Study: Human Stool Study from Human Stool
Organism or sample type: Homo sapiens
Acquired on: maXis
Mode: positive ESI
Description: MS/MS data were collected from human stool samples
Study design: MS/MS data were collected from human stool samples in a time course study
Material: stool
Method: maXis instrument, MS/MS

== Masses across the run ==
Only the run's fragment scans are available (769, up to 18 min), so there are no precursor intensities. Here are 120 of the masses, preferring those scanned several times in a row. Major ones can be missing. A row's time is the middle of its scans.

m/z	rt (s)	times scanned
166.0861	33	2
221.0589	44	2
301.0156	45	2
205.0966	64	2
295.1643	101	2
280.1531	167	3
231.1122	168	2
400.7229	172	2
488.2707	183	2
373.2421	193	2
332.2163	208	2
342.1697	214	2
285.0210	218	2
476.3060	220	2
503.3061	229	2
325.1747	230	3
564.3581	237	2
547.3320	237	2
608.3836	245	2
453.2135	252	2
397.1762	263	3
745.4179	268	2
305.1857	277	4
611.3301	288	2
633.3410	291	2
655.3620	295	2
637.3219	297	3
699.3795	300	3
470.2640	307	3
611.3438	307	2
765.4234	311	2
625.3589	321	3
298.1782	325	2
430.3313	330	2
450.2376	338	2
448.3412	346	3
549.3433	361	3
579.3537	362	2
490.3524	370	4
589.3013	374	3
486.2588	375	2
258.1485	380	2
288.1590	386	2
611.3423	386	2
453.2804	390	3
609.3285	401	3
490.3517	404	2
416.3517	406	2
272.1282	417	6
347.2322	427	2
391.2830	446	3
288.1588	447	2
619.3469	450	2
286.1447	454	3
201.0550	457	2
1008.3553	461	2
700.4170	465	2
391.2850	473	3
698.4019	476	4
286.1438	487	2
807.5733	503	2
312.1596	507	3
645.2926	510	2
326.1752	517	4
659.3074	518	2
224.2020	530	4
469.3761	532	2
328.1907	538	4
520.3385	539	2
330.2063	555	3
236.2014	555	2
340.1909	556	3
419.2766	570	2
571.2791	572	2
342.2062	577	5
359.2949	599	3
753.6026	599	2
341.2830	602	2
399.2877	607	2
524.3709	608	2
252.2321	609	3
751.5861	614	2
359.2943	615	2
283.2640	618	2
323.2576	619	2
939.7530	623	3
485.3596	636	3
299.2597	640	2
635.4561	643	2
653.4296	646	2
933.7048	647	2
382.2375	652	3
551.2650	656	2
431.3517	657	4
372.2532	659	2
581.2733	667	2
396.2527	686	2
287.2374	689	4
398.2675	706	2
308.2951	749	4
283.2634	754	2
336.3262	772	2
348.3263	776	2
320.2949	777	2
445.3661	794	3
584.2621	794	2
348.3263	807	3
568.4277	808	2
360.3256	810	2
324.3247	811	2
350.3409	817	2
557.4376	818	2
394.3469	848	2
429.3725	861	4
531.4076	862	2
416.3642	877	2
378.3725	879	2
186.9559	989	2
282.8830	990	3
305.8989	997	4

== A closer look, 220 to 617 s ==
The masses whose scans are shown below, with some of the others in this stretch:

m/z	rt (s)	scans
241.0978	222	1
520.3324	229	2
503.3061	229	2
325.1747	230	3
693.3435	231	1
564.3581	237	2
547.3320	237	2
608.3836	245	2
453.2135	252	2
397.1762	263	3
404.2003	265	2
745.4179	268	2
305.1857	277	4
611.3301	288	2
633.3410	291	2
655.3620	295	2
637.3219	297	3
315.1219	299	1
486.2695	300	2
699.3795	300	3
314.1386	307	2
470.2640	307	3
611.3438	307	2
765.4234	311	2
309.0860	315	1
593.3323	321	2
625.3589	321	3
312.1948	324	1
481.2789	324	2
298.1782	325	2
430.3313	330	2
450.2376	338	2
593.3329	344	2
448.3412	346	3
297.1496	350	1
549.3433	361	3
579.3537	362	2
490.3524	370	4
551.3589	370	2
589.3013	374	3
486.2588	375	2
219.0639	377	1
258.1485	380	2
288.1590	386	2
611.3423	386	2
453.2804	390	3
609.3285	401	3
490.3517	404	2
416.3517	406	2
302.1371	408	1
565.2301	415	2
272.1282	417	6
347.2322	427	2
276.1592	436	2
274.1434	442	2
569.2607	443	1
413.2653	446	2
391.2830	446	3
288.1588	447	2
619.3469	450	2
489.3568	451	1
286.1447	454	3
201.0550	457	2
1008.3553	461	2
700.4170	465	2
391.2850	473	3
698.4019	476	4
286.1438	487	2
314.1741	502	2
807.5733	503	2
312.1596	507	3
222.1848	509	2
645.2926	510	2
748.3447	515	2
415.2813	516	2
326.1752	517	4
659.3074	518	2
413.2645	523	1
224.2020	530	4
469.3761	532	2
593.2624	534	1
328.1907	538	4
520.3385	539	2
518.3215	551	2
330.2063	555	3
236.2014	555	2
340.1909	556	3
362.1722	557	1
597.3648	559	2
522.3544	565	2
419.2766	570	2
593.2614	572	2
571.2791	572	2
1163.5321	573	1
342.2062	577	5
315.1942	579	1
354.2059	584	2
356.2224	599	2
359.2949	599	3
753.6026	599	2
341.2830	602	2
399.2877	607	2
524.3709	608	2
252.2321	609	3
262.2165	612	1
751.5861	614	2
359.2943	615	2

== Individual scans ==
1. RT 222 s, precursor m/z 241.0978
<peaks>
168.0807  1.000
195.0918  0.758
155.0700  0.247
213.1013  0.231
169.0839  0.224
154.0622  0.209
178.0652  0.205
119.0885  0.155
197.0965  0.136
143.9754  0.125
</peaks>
Ion formula probably C14H13N2O2+.

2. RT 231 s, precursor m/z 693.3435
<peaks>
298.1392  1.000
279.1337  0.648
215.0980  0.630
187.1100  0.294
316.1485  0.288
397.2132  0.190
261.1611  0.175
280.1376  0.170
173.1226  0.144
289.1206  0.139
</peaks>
Ion C32H49N6O11+, likely [M+H]+ of C32H48N6O11; structure open. Estimated probability 0.90. Likely class: Polypeptides. A better scan would help confirm this.
Peak assignments: 397.2132 C23H29N2O4+; 316.1485 C13H22N3O6+; 298.1392 C13H20N3O5+; 215.0980 C4H15N4O6+
Structure candidates for C32H48N6O11 [M+H]+, most likely first: CC(C)C(NC(=O)C(N)CC(=O)O)C(=O)NC(C(=O)NC(C(=O)N1CCCC1C(=O)NC(Cc1ccc(O)cc1)C(=O)O)C(C)C)C(C)O (in silico): 18%; something else: 82%

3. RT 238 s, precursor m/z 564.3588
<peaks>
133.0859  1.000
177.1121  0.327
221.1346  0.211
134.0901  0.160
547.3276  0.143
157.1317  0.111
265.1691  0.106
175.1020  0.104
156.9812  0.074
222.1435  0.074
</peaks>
[M+NH4]+ of C24H50O13, probably dodecaethylene glycol, OCCOCCOCCOCCOCCOCCOCCOCCOCCOCCOCCOCCO. Estimated probability 0.83.
Peak assignments: 547.3276 C24H51O13+ (NH3 lost); 177.1121 C8H17O4+; 133.0859 C6H13O3+
Structure candidates for C24H50O13 [M+NH4]+, most likely first: dodecaethylene glycol, OCCOCCOCCOCCOCCOCCOCCOCCOCCOCCOCCOCCO: 83%; something else: 17%

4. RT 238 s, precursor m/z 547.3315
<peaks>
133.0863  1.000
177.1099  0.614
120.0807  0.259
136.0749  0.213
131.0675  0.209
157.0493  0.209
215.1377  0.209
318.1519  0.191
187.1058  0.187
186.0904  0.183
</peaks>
Comes out with scan 3, and together they fit one molecule, C24H50O13, as [M+NH4]+ there and [M+H]+ here. From this scan alone: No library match. No formula scored well. Fragments with one fitting formula: 133.0863 C6H13O3+, 120.0807 C8H10N+. Commonly read as 133.0863 (polyethylene glycol unit), 120.0807 (phenylalanine immonium), though other structures fit.

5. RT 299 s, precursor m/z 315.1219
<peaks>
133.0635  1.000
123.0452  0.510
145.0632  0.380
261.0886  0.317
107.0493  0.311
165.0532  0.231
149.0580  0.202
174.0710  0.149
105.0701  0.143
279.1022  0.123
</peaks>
Ion C18H19O5+, likely [M+H]+ of C18H18O5; structure open. Estimated probability 0.92. Likely class: Furanoid lignans.
Peak assignments: 279.1022 C18H15O3+ (2 H2O lost); 261.0886 C18H13O2+ (3 H2O lost); 165.0532 C9H9O3+; 145.0632 C10H9O+; 133.0635 C9H9O+; 107.0493 C7H7O+; 105.0701 C8H9+
Structure candidates for C18H18O5 [M+H]+, most likely first: 5-Hydroxyenterolactone, O=C1OCC(Cc2cccc(O)c2)C1Cc1cc(O)cc(O)c1: 24%; 4-Hydroxyenterolactone, O=C1OCC(Cc2cccc(O)c2)C1Cc1ccc(O)c(O)c1: 10%; 4'-Hydroxyenterolactone, O=C1OCC(Cc2ccc(O)c(O)c2)C1Cc1cccc(O)c1: 7%; 2-Hydroxyenterolactone, O=C1OCC(Cc2cccc(O)c2)C1Cc1cccc(O)c1O: 7%; 6-Hydroxyenterolactone, O=C1OCC(Cc2cccc(O)c2)C1Cc1cc(O)ccc1O: 6%; something else: 46%

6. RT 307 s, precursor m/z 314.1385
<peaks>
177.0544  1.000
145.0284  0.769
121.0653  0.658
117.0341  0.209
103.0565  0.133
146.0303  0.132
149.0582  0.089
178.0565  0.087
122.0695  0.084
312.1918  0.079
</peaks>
Ion formula C18H20NO4+; adduct and structure open. Estimated probability 0.98. Likely class: Phenols. A better scan would help confirm this.
Peak assignments: 177.0544 C10H9O3+; 149.0582 C9H9O2+; 145.0284 C9H5O2+; 121.0653 C8H9O+; 117.0341 C8H5O+

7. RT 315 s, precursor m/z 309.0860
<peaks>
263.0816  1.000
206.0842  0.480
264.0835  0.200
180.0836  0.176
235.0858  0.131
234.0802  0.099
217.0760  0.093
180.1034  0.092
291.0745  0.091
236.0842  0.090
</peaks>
Ion C17H13N2O4+, likely [M+H]+ of C17H12N2O4; structure open. Estimated probability 0.75.
Peak assignments: 291.0745 C17H11N2O3+ (H2O lost); 263.0816 C16H11N2O2+ (CH2O2 lost); 235.0858 C15H11N2O+ (C2H2O3 lost); 217.0760 C15H9N2+ (C2H4O4 lost); 206.0842 C14H10N2+•
Structure candidates for C17H12N2O4 [M+H]+, most likely first: Flazin, O=C(O)c1cc2c([nH]c3ccccc32)c(-c2ccc(CO)o2)n1: 46%; Chaetominedione, O=c1[nH]c(O)c2cc3ccccc3nc2c1-c1ccc(CO)o1: 8%; something else: 46%

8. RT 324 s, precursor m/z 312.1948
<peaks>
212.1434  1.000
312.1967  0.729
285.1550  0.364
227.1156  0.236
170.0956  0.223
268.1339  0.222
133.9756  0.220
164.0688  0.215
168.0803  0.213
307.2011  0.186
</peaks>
Ion formula probably C20H26NO2+. A better scan would help confirm this. Much of the strong signal is not assigned to this ion.

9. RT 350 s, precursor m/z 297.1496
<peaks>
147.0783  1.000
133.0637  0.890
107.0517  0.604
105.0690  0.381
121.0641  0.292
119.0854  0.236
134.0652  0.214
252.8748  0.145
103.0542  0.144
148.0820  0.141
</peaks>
Ion formula probably C19H21O3+. Much of the strong signal is not assigned to this ion.

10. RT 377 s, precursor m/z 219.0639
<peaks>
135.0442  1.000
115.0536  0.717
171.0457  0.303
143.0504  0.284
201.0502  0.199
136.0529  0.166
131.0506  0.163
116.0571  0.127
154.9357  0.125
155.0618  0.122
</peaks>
Tentatively Piperic Acid, O=C(O)C=CC=Cc1ccc2c(c1)OCO2 (C12H10O4, [M+H]+). Estimated probability 0.56. Likely class: Benzodioxoles.
Peak assignments: 135.0442 C8H7O2+ (C4H4O2 lost); 115.0536 C9H7+
Structure candidates for C12H10O4 [M+H]+, most likely first: Piperic Acid, O=C(O)C=CC=Cc1ccc2c(c1)OCO2: 56%; something else: 44%

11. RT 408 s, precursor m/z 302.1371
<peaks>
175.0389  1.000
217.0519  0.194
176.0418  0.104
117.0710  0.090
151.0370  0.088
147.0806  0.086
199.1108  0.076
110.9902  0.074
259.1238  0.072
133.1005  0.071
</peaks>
Ion formula probably C17H20NO4+. Estimated probability 0.53.
Peak assignments: 199.1108 C14H15O+; 175.0389 C10H7O3+; 147.0806 C10H11O+; 133.1005 C10H13+

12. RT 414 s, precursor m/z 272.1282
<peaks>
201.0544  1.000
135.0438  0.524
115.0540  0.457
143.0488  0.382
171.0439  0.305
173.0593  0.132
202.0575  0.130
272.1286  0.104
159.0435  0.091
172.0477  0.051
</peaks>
[M+H]+, C16H17NO3, O=C(C=CC=Cc1ccc2c(c1)OCO2)N1CCCC1, Piperyline [level 2].
Peak assignments: 272.1286 C16H18NO3+ precursor; 201.0544 C12H9O3+ (C4H9N lost); 173.0593 C11H9O2+ (C5H9NO lost); 171.0439 C11H7O2+; 159.0435 C10H7O2+; 143.0488 C10H7O+; 135.0438 C8H7O2+; 115.0540 C9H7+

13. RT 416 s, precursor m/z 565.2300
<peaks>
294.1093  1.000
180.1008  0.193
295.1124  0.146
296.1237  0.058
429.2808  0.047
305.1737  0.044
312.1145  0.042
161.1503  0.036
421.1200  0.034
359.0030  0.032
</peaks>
Appears at about the same time as scan 12, and the two masses fit one molecule, C16H17NO3, as [M+H]+ there and [2M+Na]+ here. The ion is then C32H34N2NaO6+.
Peak assignments: 296.1237 C16H19NNaO3+; 294.1093 C16H17NNaO3+; 180.1008 C10H14NO2+

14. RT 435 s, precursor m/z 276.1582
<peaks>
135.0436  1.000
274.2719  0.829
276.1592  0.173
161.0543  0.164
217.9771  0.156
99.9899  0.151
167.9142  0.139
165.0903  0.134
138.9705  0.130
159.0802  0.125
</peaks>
Ion formula probably C16H22NO3+. A better scan would help confirm this. Much of the strong signal is not assigned to this ion.

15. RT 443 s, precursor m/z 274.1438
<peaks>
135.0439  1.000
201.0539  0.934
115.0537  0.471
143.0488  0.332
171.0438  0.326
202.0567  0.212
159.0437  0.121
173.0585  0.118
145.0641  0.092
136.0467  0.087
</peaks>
C16H19NO3, seen as [M+H]+. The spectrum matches Piperlonguminine, C1Oc2ccc(C=CC=CC(=O)NCC(C)C)cc2O1 (MSI level 2). Class: Organoheterocyclic compounds / Benzodioxoles.
Peak assignments: 201.0539 C12H9O3+ (C4H11N lost); 173.0585 C11H9O2+; 171.0438 C11H7O2+; 159.0437 C10H7O2+; 145.0641 C10H9O+; 143.0488 C10H7O+; 135.0439 C8H7O2+; 115.0537 C9H7+

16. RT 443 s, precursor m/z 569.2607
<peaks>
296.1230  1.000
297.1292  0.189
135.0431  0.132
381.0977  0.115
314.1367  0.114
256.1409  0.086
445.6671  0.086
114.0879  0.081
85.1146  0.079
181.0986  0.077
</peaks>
Elutes with scan 15, and the two masses fit one molecule, C16H19NO3, as [M+H]+ there and [2M+Na]+ here. [2M+Na]+ of C16H19NO3; probably Piperlonguminine, CC(C)CNC(=O)C=CC=Cc1ccc2c(c1)OCO2 or a near isomer. Estimated probability 0.79. Likely class: Benzodioxoles. This ion alone may not settle the call.
Peak assignments: 381.0977 C22H16NNaO4+•; 296.1230 C16H19NNaO3+; 135.0431 C8H7O2+

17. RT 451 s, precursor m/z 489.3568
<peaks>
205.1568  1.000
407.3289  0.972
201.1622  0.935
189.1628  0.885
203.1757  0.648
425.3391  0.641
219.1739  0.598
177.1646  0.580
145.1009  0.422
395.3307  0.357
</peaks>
[M+H]+ of C30H48O5; probably euscaphic acid, CC1CCC2(C(=O)O)CCC3(C)C(=CCC4C5(C)CC(O)C(O)C(C)(C)C5CCC43C)C2C1(C)O or a near isomer. Estimated probability 0.88. Likely class: Prenol lipids.
Peak assignments: 425.3391 C29H45O2+ (CH2O2 + H2O lost); 407.3289 C29H43O+; 395.3307 C28H43O+ (C2H6O4 lost); 219.1739 C15H23O+; 205.1568 C14H21O+; 201.1622 C15H21+; 189.1628 C14H21+; 177.1646 C13H21+; 145.1009 C11H13+
Structure candidates for C30H48O5 [M+H]+, most likely first: euscaphic acid, CC1CCC2(C(=O)O)CCC3(C)C(=CCC4C5(C)CC(O)C(O)C(C)(C)C5CCC43C)C2C1(C)O: 47%; arjunic acid, CC1(C)CCC2(C(=O)O)CCC3(C)C(=CCC4C5(C)CC(O)C(O)C(C)(C)C5CCC43C)C2C1O: 7%; CC(C(=O)O)C1(O)CCC2C3=CCC4C5(C)CC(O)C(O)C(C)(C)C5CCC4(C)C3(C)CCC21C: 4%; CC1(C)CCC2(C(=O)O)CCC3(C)C(=CCC4C5(C)CC(O)C(O)C(C)(C)C5CCC43C)C2(O)C1: 4%; something else: 38%

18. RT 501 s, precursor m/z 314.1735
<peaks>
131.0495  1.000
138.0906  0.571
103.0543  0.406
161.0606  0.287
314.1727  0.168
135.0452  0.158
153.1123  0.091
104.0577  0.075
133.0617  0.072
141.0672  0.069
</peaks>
Ion formula probably C19H24NO3+. Estimated probability 0.71.
Peak assignments: 314.1727 C19H24NO3+ precursor; 138.0906 C8H12NO+; 131.0495 C9H7O+; 103.0543 C8H7+

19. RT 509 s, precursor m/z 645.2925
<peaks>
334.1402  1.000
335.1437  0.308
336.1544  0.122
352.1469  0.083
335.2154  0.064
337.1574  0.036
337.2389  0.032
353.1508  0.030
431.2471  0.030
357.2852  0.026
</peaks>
Tentatively Piperettine, O=C(C=CC=CC=Cc1ccc2c(c1)OCO2)N1CCCCC1 (C19H21NO3, [2M+Na]+). Estimated probability 0.64. Likely class: Benzodioxoles. This ion alone may not settle the call.
Peak assignments: 336.1544 C19H23NNaO3+; 335.2154 C15H31N2O6+; 334.1402 C19H21NNaO3+

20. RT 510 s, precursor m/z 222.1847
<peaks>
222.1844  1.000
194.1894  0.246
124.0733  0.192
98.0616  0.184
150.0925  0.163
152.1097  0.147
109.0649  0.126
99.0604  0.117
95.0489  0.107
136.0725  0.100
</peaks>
Ion C14H24NO+, likely [M+H]+ of C14H23NO; structure open.

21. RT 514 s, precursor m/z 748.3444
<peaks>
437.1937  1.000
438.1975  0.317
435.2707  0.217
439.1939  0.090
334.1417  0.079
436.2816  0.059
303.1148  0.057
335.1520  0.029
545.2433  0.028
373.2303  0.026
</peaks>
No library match. Ranked ion formulas (unconfirmed): C41H54N3O6S2+, score 0.26.

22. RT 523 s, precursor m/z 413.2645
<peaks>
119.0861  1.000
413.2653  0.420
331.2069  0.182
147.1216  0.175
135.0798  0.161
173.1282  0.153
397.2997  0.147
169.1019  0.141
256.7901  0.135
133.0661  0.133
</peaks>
Ion formula probably C24H38NaO4+. A better scan would help confirm this.

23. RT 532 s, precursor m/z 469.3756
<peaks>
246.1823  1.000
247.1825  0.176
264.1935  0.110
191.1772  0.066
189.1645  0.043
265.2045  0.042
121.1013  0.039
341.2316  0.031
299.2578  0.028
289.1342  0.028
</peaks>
Ion formula probably C28H50N2NaO2+. Estimated probability 0.86.
Peak assignments: 246.1823 C14H25NNaO+; 189.1645 C14H21+

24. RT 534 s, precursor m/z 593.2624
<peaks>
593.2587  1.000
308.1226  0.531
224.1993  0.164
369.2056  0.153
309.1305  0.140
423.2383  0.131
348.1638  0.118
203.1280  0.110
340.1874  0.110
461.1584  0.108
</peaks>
Ion formula probably C34H38N2NaO6+. Estimated probability 0.88. Likely class: Benzodioxoles. This ion alone may not settle the call.
Peak assignments: 593.2587 C34H38N2NaO6+ precursor; 423.2383 C27H32N2NaO+; 369.2056 C23H29O4+; 203.1280 C10H19O4+

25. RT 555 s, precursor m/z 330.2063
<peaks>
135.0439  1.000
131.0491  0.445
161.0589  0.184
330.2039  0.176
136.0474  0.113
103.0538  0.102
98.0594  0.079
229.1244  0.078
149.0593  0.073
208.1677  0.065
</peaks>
Ion formula C20H28NO3+; adduct and structure open. Estimated probability 1.00. Likely class: Benzodioxoles.
Peak assignments: 330.2039 C20H28NO3+ precursor; 208.1677 C13H22NO+; 161.0589 C10H9O2+; 149.0593 C9H9O2+; 135.0439 C8H7O2+; 131.0491 C9H7O+; 103.0538 C8H7+; 98.0594 C5H8NO+

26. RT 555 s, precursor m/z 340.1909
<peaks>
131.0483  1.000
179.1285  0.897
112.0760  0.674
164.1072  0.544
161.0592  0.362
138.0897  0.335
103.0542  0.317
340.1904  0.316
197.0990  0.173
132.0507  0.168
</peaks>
Ion formula C21H26NO3+; adduct and structure open. Estimated probability 0.99. Likely class: Benzodioxoles.
Peak assignments: 340.1904 C21H26NO3+ precursor; 164.1072 C10H14NO+; 161.0592 C10H9O2+; 138.0897 C8H12NO+; 131.0483 C9H7O+; 112.0760 C6H10NO+; 103.0542 C8H7+

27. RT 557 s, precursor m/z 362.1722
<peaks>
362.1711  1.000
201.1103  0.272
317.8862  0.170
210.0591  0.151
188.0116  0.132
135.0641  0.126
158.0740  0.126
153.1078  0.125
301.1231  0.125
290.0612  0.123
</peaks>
Ion formula C21H25NNaO3+; adduct and structure open. This ion alone may not settle the call. Much of the strong signal is not assigned to this ion.

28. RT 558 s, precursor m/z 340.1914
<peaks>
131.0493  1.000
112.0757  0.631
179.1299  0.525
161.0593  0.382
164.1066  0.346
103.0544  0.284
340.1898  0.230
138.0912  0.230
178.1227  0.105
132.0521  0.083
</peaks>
Ion formula C21H26NO3+; adduct and structure open. Estimated probability 0.99. Likely class: Benzodioxoles.
Peak assignments: 340.1898 C21H26NO3+ precursor; 179.1299 C11H17NO+•; 178.1227 C11H16NO+; 164.1066 C10H14NO+; 161.0593 C10H9O2+; 138.0912 C8H12NO+; 131.0493 C9H7O+; 112.0757 C6H10NO+; 103.0544 C8H7+

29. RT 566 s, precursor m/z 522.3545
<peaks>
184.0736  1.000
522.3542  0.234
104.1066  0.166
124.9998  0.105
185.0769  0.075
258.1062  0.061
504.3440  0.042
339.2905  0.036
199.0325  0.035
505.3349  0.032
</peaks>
Lipid: LPC 18:1 (C26H52NO7P, [M+H]+).
Peak assignments: 522.3542 C26H53NO7P+ precursor; 504.3440 C26H51NO6P+ (H2O lost); 184.0736 C5H15NO4P+; 124.9998 C2H6O4P+; 104.1066 C5H14NO+

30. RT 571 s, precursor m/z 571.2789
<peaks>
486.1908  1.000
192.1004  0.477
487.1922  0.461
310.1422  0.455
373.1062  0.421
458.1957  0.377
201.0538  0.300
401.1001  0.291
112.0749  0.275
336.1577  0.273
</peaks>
[M+H]+ of C34H38N2O6; a weak lead is O=C(C1C=CC(c2ccc3c(c2)OCO3)C(C=Cc2ccc3c(c2)OCO3)C1C(=O)N1CCCCC1)N1CCCCC1 or something close to it. Estimated probability 0.51. Likely class: Benzodioxoles.
Peak assignments: 486.1908 C29H28NO6+ (C5H11N lost); 458.1957 C28H28NO5+; 401.1001 C24H17O6+; 373.1062 C23H17O5+; 336.1577 C21H22NO3+; 310.1422 C19H20NO3+; 201.0538 C12H9O3+; 192.1004 C11H14NO2+; 112.0749 C6H10NO+
Structure candidates for C34H38N2O6 [M+H]+, most likely first: O=C(C1C=CC(c2ccc3c(c2)OCO3)C(C=Cc2ccc3c(c2)OCO3)C1C(=O)N1CCCCC1)N1CCCCC1: 29%; O=C(C1C=CC(c2ccc3c(c2)OCO3)C(C(=O)N2CCCCC2)C1C=Cc1ccc2c(c1)OCO2)N1CCCCC1: 13%; Pipercyclobutanamide A(rel), O=C(C=CC1C(C=Cc2ccc3c(c2)OCO3)C(C(=O)N2CCCCC2)C1c1ccc2c(c1)OCO2)N1CCCCC1: 5%; O=C(C=CC1C(c2ccc3c(c2)OCO3)C=CC(C(=O)N2CCCCC2)C1c1ccc2c(c1)OCO2)N1CCCCC1: 5%; O=C(C1C(C=Cc2ccc3c(c2)OCO3)C(C=Cc2ccc3c(c2)OCO3)C1C(=O)N1CCCCC1)N1CCCCC1: 3%; something else: 45%

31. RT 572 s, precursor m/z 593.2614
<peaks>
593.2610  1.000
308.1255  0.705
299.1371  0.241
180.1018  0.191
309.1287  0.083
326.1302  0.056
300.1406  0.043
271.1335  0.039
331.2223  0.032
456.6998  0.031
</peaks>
Appears at about the same time as scan 30, and together they fit one molecule, C34H38N2O6, as [M+H]+ there and [M+Na]+ here. The ion is then C34H38N2NaO6+.
Peak assignments: 593.2610 C34H38N2NaO6+ precursor; 271.1335 C17H19O3+; 180.1018 C10H14NO2+

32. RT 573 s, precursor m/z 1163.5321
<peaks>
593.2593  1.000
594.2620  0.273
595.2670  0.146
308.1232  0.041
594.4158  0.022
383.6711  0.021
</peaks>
Appears at about the same time as scan 30, and the two masses fit one molecule, C34H38N2O6, as [M+H]+ there and [2M+Na]+ here. That would make the ion C68H76N4NaO12+.

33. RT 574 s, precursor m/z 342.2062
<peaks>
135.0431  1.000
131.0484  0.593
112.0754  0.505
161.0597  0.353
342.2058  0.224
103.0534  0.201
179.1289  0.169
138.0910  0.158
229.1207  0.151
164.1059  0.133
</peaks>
Ion formula C21H28NO3+; adduct and structure open. Estimated probability 1.00. Likely class: Benzodioxoles.
Peak assignments: 342.2058 C21H28NO3+ precursor; 229.1207 C15H17O2+; 179.1289 C11H17NO+•; 164.1059 C10H14NO+; 161.0597 C10H9O2+; 138.0910 C8H12NO+; 135.0431 C8H7O2+; 131.0484 C9H7O+; 112.0754 C6H10NO+; 103.0534 C8H7+

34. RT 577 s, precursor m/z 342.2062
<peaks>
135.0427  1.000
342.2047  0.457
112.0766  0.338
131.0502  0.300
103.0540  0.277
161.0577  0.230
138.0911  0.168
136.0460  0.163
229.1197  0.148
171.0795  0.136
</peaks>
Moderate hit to Pipernonaline, O=C(C=CCCCCC=Cc1ccc2c(c1)OCO2)N1CCCCC1; C21H27NO3 as [M+H]+. The formula is firmer than the structure. (Organoheterocyclic compounds / Benzodioxoles).
Peak assignments: 342.2047 C21H28NO3+ precursor; 138.0911 C8H12NO+; 135.0427 C8H7O2+; 112.0766 C6H10NO+; 103.0540 C8H7+

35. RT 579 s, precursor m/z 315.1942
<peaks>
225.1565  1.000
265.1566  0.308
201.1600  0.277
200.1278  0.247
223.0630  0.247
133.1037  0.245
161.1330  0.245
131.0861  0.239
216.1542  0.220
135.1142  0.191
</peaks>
Ion formula probably C20H27O3+. A better scan would help confirm this. Much of the strong signal is not assigned to this ion.

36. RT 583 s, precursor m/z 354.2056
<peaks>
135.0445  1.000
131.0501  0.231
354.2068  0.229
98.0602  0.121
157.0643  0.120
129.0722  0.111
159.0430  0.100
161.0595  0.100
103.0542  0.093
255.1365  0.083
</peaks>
Ion formula probably C22H28NO3+. Estimated probability 0.81. Likely class: Benzodioxoles.
Peak assignments: 354.2068 C22H28NO3+ precursor; 255.1365 C17H19O2+ (C5H9NO lost); 161.0595 C10H9O2+; 159.0430 C10H7O2+; 157.0643 C11H9O+; 135.0445 C8H7O2+; 103.0542 C8H7+; 98.0602 C5H8NO+

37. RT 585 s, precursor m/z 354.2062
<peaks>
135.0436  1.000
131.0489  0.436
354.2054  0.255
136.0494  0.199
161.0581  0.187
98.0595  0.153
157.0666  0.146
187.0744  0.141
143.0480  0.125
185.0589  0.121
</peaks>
Ion formula C22H28NO3+; adduct and structure open. Estimated probability 0.96.
Peak assignments: 354.2054 C22H28NO3+ precursor; 187.0744 C12H11O2+; 185.0589 C12H9O2+; 161.0581 C10H9O2+; 143.0480 C10H7O+; 135.0436 C8H7O2+; 131.0489 C9H7O+; 98.0595 C5H8NO+

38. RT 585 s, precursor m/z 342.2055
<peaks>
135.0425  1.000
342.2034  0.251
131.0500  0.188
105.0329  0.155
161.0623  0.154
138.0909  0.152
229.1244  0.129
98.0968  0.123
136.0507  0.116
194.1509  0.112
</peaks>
Ion formula C21H28NO3+; adduct and structure open. Estimated probability 0.99.
Peak assignments: 342.2034 C21H28NO3+ precursor; 138.0909 C8H12NO+; 136.0507 C8H8O2+•; 135.0425 C8H7O2+; 131.0500 C9H7O+; 105.0329 C7H5O+; 98.0968 C6H12N+

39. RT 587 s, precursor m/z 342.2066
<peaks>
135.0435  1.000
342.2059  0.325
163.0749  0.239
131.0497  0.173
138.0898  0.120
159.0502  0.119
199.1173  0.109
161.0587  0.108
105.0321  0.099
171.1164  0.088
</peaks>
Ion formula C21H28NO3+; adduct and structure open. Estimated probability 0.99.
Peak assignments: 342.2059 C21H28NO3+ precursor; 171.1164 C13H15+; 163.0749 C10H11O2+; 161.0587 C10H9O2+; 138.0898 C8H12NO+; 135.0435 C8H7O2+; 131.0497 C9H7O+; 105.0321 C7H5O+

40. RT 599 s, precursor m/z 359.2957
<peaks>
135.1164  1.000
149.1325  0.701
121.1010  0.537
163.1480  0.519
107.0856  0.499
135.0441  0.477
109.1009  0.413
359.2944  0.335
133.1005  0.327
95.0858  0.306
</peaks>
Ion formula C24H39O2+; adduct and structure open. Estimated probability 1.00. Likely class: Steroids and steroid derivatives.
Peak assignments: 359.2944 C24H39O2+ precursor; 163.1480 C12H19+; 149.1325 C11H17+; 135.1164 C10H15+; 135.0441 C8H7O2+; 133.1005 C10H13+; 121.1010 C9H13+; 109.1009 C8H13+; 107.0856 C8H11+; 95.0858 C7H11+

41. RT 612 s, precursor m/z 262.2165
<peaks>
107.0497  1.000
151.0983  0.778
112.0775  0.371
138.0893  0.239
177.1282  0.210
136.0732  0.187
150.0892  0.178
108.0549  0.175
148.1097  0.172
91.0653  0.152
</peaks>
Ion formula probably C17H28NO+.

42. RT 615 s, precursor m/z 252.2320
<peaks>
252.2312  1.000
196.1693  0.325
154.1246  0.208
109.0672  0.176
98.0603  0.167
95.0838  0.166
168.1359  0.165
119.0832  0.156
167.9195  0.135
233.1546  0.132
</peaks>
Ion formula probably C16H30NO+. Much of the strong signal is not assigned to this ion.

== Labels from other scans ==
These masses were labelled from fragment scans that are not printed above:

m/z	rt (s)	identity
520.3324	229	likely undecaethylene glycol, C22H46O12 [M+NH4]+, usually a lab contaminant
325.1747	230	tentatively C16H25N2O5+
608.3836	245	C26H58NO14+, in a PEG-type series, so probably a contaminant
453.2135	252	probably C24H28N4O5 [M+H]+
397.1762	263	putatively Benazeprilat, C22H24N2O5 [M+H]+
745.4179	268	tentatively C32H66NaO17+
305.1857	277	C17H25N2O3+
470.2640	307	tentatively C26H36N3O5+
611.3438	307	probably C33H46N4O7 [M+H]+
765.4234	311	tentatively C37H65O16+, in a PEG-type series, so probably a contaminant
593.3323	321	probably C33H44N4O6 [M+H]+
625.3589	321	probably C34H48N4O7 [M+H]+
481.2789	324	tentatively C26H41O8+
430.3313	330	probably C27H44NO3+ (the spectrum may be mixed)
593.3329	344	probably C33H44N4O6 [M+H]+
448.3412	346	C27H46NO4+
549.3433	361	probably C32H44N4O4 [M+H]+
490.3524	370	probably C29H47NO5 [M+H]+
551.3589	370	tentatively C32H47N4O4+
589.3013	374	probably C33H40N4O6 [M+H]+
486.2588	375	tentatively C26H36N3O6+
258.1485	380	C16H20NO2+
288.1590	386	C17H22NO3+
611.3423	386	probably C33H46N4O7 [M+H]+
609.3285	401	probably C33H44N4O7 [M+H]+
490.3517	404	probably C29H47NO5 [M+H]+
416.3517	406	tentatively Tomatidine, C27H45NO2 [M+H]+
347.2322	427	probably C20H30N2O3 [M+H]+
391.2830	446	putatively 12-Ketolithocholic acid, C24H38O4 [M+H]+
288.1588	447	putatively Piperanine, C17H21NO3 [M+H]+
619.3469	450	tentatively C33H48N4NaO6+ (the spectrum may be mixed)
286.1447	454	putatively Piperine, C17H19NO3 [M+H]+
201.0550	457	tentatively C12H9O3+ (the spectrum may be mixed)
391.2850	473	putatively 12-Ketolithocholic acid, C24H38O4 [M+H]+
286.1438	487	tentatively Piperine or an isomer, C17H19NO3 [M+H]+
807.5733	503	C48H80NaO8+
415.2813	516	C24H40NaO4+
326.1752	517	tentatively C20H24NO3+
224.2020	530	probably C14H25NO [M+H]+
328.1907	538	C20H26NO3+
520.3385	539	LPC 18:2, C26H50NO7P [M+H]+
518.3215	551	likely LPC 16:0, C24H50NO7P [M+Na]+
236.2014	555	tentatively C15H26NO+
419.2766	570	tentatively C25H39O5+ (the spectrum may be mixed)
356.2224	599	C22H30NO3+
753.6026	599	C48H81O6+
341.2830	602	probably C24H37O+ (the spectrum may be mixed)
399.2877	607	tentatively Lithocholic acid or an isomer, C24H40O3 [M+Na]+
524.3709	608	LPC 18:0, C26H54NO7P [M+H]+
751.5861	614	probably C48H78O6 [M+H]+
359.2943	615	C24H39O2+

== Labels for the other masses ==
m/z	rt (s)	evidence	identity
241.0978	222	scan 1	tentatively C14H13N2O2+
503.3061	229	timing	probably [M+H]+ of the molecule that gives 520.3324 (likely undecaethylene glycol), usually a lab contaminant
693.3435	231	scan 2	probably C32H48N6O11 [M+H]+
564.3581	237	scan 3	likely dodecaethylene glycol, C24H50O13 [M+NH4]+, usually a lab contaminant
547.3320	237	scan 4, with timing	probably [M+H]+ of the molecule that gives 564.3581 (likely dodecaethylene glycol), usually a lab contaminant
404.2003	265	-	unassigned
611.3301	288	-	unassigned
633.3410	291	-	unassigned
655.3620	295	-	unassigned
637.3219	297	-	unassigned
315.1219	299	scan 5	probably C18H18O5 [M+H]+
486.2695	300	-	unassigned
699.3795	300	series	probably a PEG-type polymer or detergent, one of a series 44.026 Da apart in neutral mass
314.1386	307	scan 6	probably C18H20NO4+
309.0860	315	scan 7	probably C17H12N2O4 [M+H]+
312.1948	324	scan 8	tentatively C20H26NO2+ (the spectrum may be mixed)
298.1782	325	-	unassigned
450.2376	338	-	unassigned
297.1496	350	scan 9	tentatively C19H21O3+ (the spectrum may be mixed)
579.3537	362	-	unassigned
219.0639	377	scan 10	tentatively Piperic Acid, C12H10O4 [M+H]+
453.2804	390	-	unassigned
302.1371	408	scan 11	tentatively C17H20NO4+
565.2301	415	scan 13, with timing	probably [2M+Na]+ of the molecule that gives 272.1282 (putatively Piperyline)
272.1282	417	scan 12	putatively Piperyline, C16H17NO3 [M+H]+
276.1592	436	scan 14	tentatively C16H22NO3+ (the spectrum may be mixed)
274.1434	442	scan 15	putatively Piperlonguminine, C16H19NO3 [M+H]+
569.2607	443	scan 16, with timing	probably [2M+Na]+ of the molecule that gives 274.1434 (putatively Piperlonguminine)
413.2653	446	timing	probably [M+Na]+ of the molecule that gives 391.2830 (putatively 12-Ketolithocholic acid)
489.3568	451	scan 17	likely euscaphic acid or an isomer, C30H48O5 [M+H]+
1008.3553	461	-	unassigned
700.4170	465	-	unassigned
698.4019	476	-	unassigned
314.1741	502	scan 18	tentatively C19H24NO3+
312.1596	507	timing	probably [M+H]+ of the molecule that gives 645.2926 (tentatively Piperettine)
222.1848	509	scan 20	probably C14H23NO [M+H]+
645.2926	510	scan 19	tentatively Piperettine, C19H21NO3 [2M+Na]+
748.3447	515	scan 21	unassigned
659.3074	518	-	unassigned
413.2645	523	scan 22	tentatively C24H38NaO4+
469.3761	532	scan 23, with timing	probably [2M+Na]+ of the molecule that gives 224.2020 (C14H25NO)
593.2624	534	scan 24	tentatively C34H38N2NaO6+
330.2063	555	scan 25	C20H28NO3+
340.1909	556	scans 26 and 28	C21H26NO3+
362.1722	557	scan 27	probably C21H25NNaO3+ (the spectrum may be mixed)
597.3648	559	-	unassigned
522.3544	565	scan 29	LPC 18:1, C26H52NO7P [M+H]+
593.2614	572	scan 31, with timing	probably [M+Na]+ of the molecule that gives 571.2791 (C34H38N2O6)
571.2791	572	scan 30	tentatively O=C(C1C=CC(c2ccc3c(c2)OCO3)C(C=Cc2ccc3c(c2)OCO3)C1C(=O)N1CCCCC1)N1CCCCC1 or an isomer, C34H38N2O6 [M+H]+
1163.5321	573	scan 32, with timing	probably [2M+Na]+ of the molecule that gives 571.2791 (C34H38N2O6)
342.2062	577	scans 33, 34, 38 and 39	tentatively Pipernonaline or an isomer, C21H27NO3 [M+H]+
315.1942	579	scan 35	tentatively C20H27O3+ (the spectrum may be mixed)
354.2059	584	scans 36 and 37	tentatively C22H28NO3+
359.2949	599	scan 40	C24H39O2+
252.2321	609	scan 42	tentatively C16H30NO+ (the spectrum may be mixed)
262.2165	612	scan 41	tentatively C17H28NO+

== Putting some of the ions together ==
- At 229 s, 2 masses probably come from one molecule, likely undecaethylene glycol (C22H46O12), usually a lab contaminant: 520.3324 [M+NH4]+ and 503.3061 [M+H]+.
- At 237 s, 2 masses probably come from one molecule, likely dodecaethylene glycol (C24H50O13), usually a lab contaminant: 564.3581 [M+NH4]+ and 547.3320 [M+H]+.
- At 417 s, 2 masses probably come from one molecule, putatively Piperyline (C16H17NO3): 272.1282 [M+H]+ and 565.2301 [2M+Na]+.
- At 442 s, 2 masses probably come from one molecule, putatively Piperlonguminine (C16H19NO3): 274.1434 [M+H]+ and 569.2607 [2M+Na]+.
- At 446 s, 2 masses probably come from one molecule, putatively 12-Ketolithocholic acid (C24H38O4): 391.2830 [M+H]+ and 413.2653 [M+Na]+.
- At 510 s, 2 masses probably come from one molecule, tentatively Piperettine (C19H21NO3): 645.2926 [2M+Na]+ and 312.1596 [M+H]+.
- At 530 s, 2 masses probably come from one molecule, C14H25NO: 224.2020 [M+H]+ and 469.3761 [2M+Na]+.
- At 572 s, 3 masses probably come from one molecule, tentatively O=C(C1C=CC(c2ccc3c(c2)OCO3)C(C=Cc2ccc3c(c2)OCO3)C1C(=O)N1CCCCC1)N1CCCCC1 or an isomer (C34H38N2O6): 571.2791 [M+H]+, 593.2614 [M+Na]+ and 1163.5321 [2M+Na]+.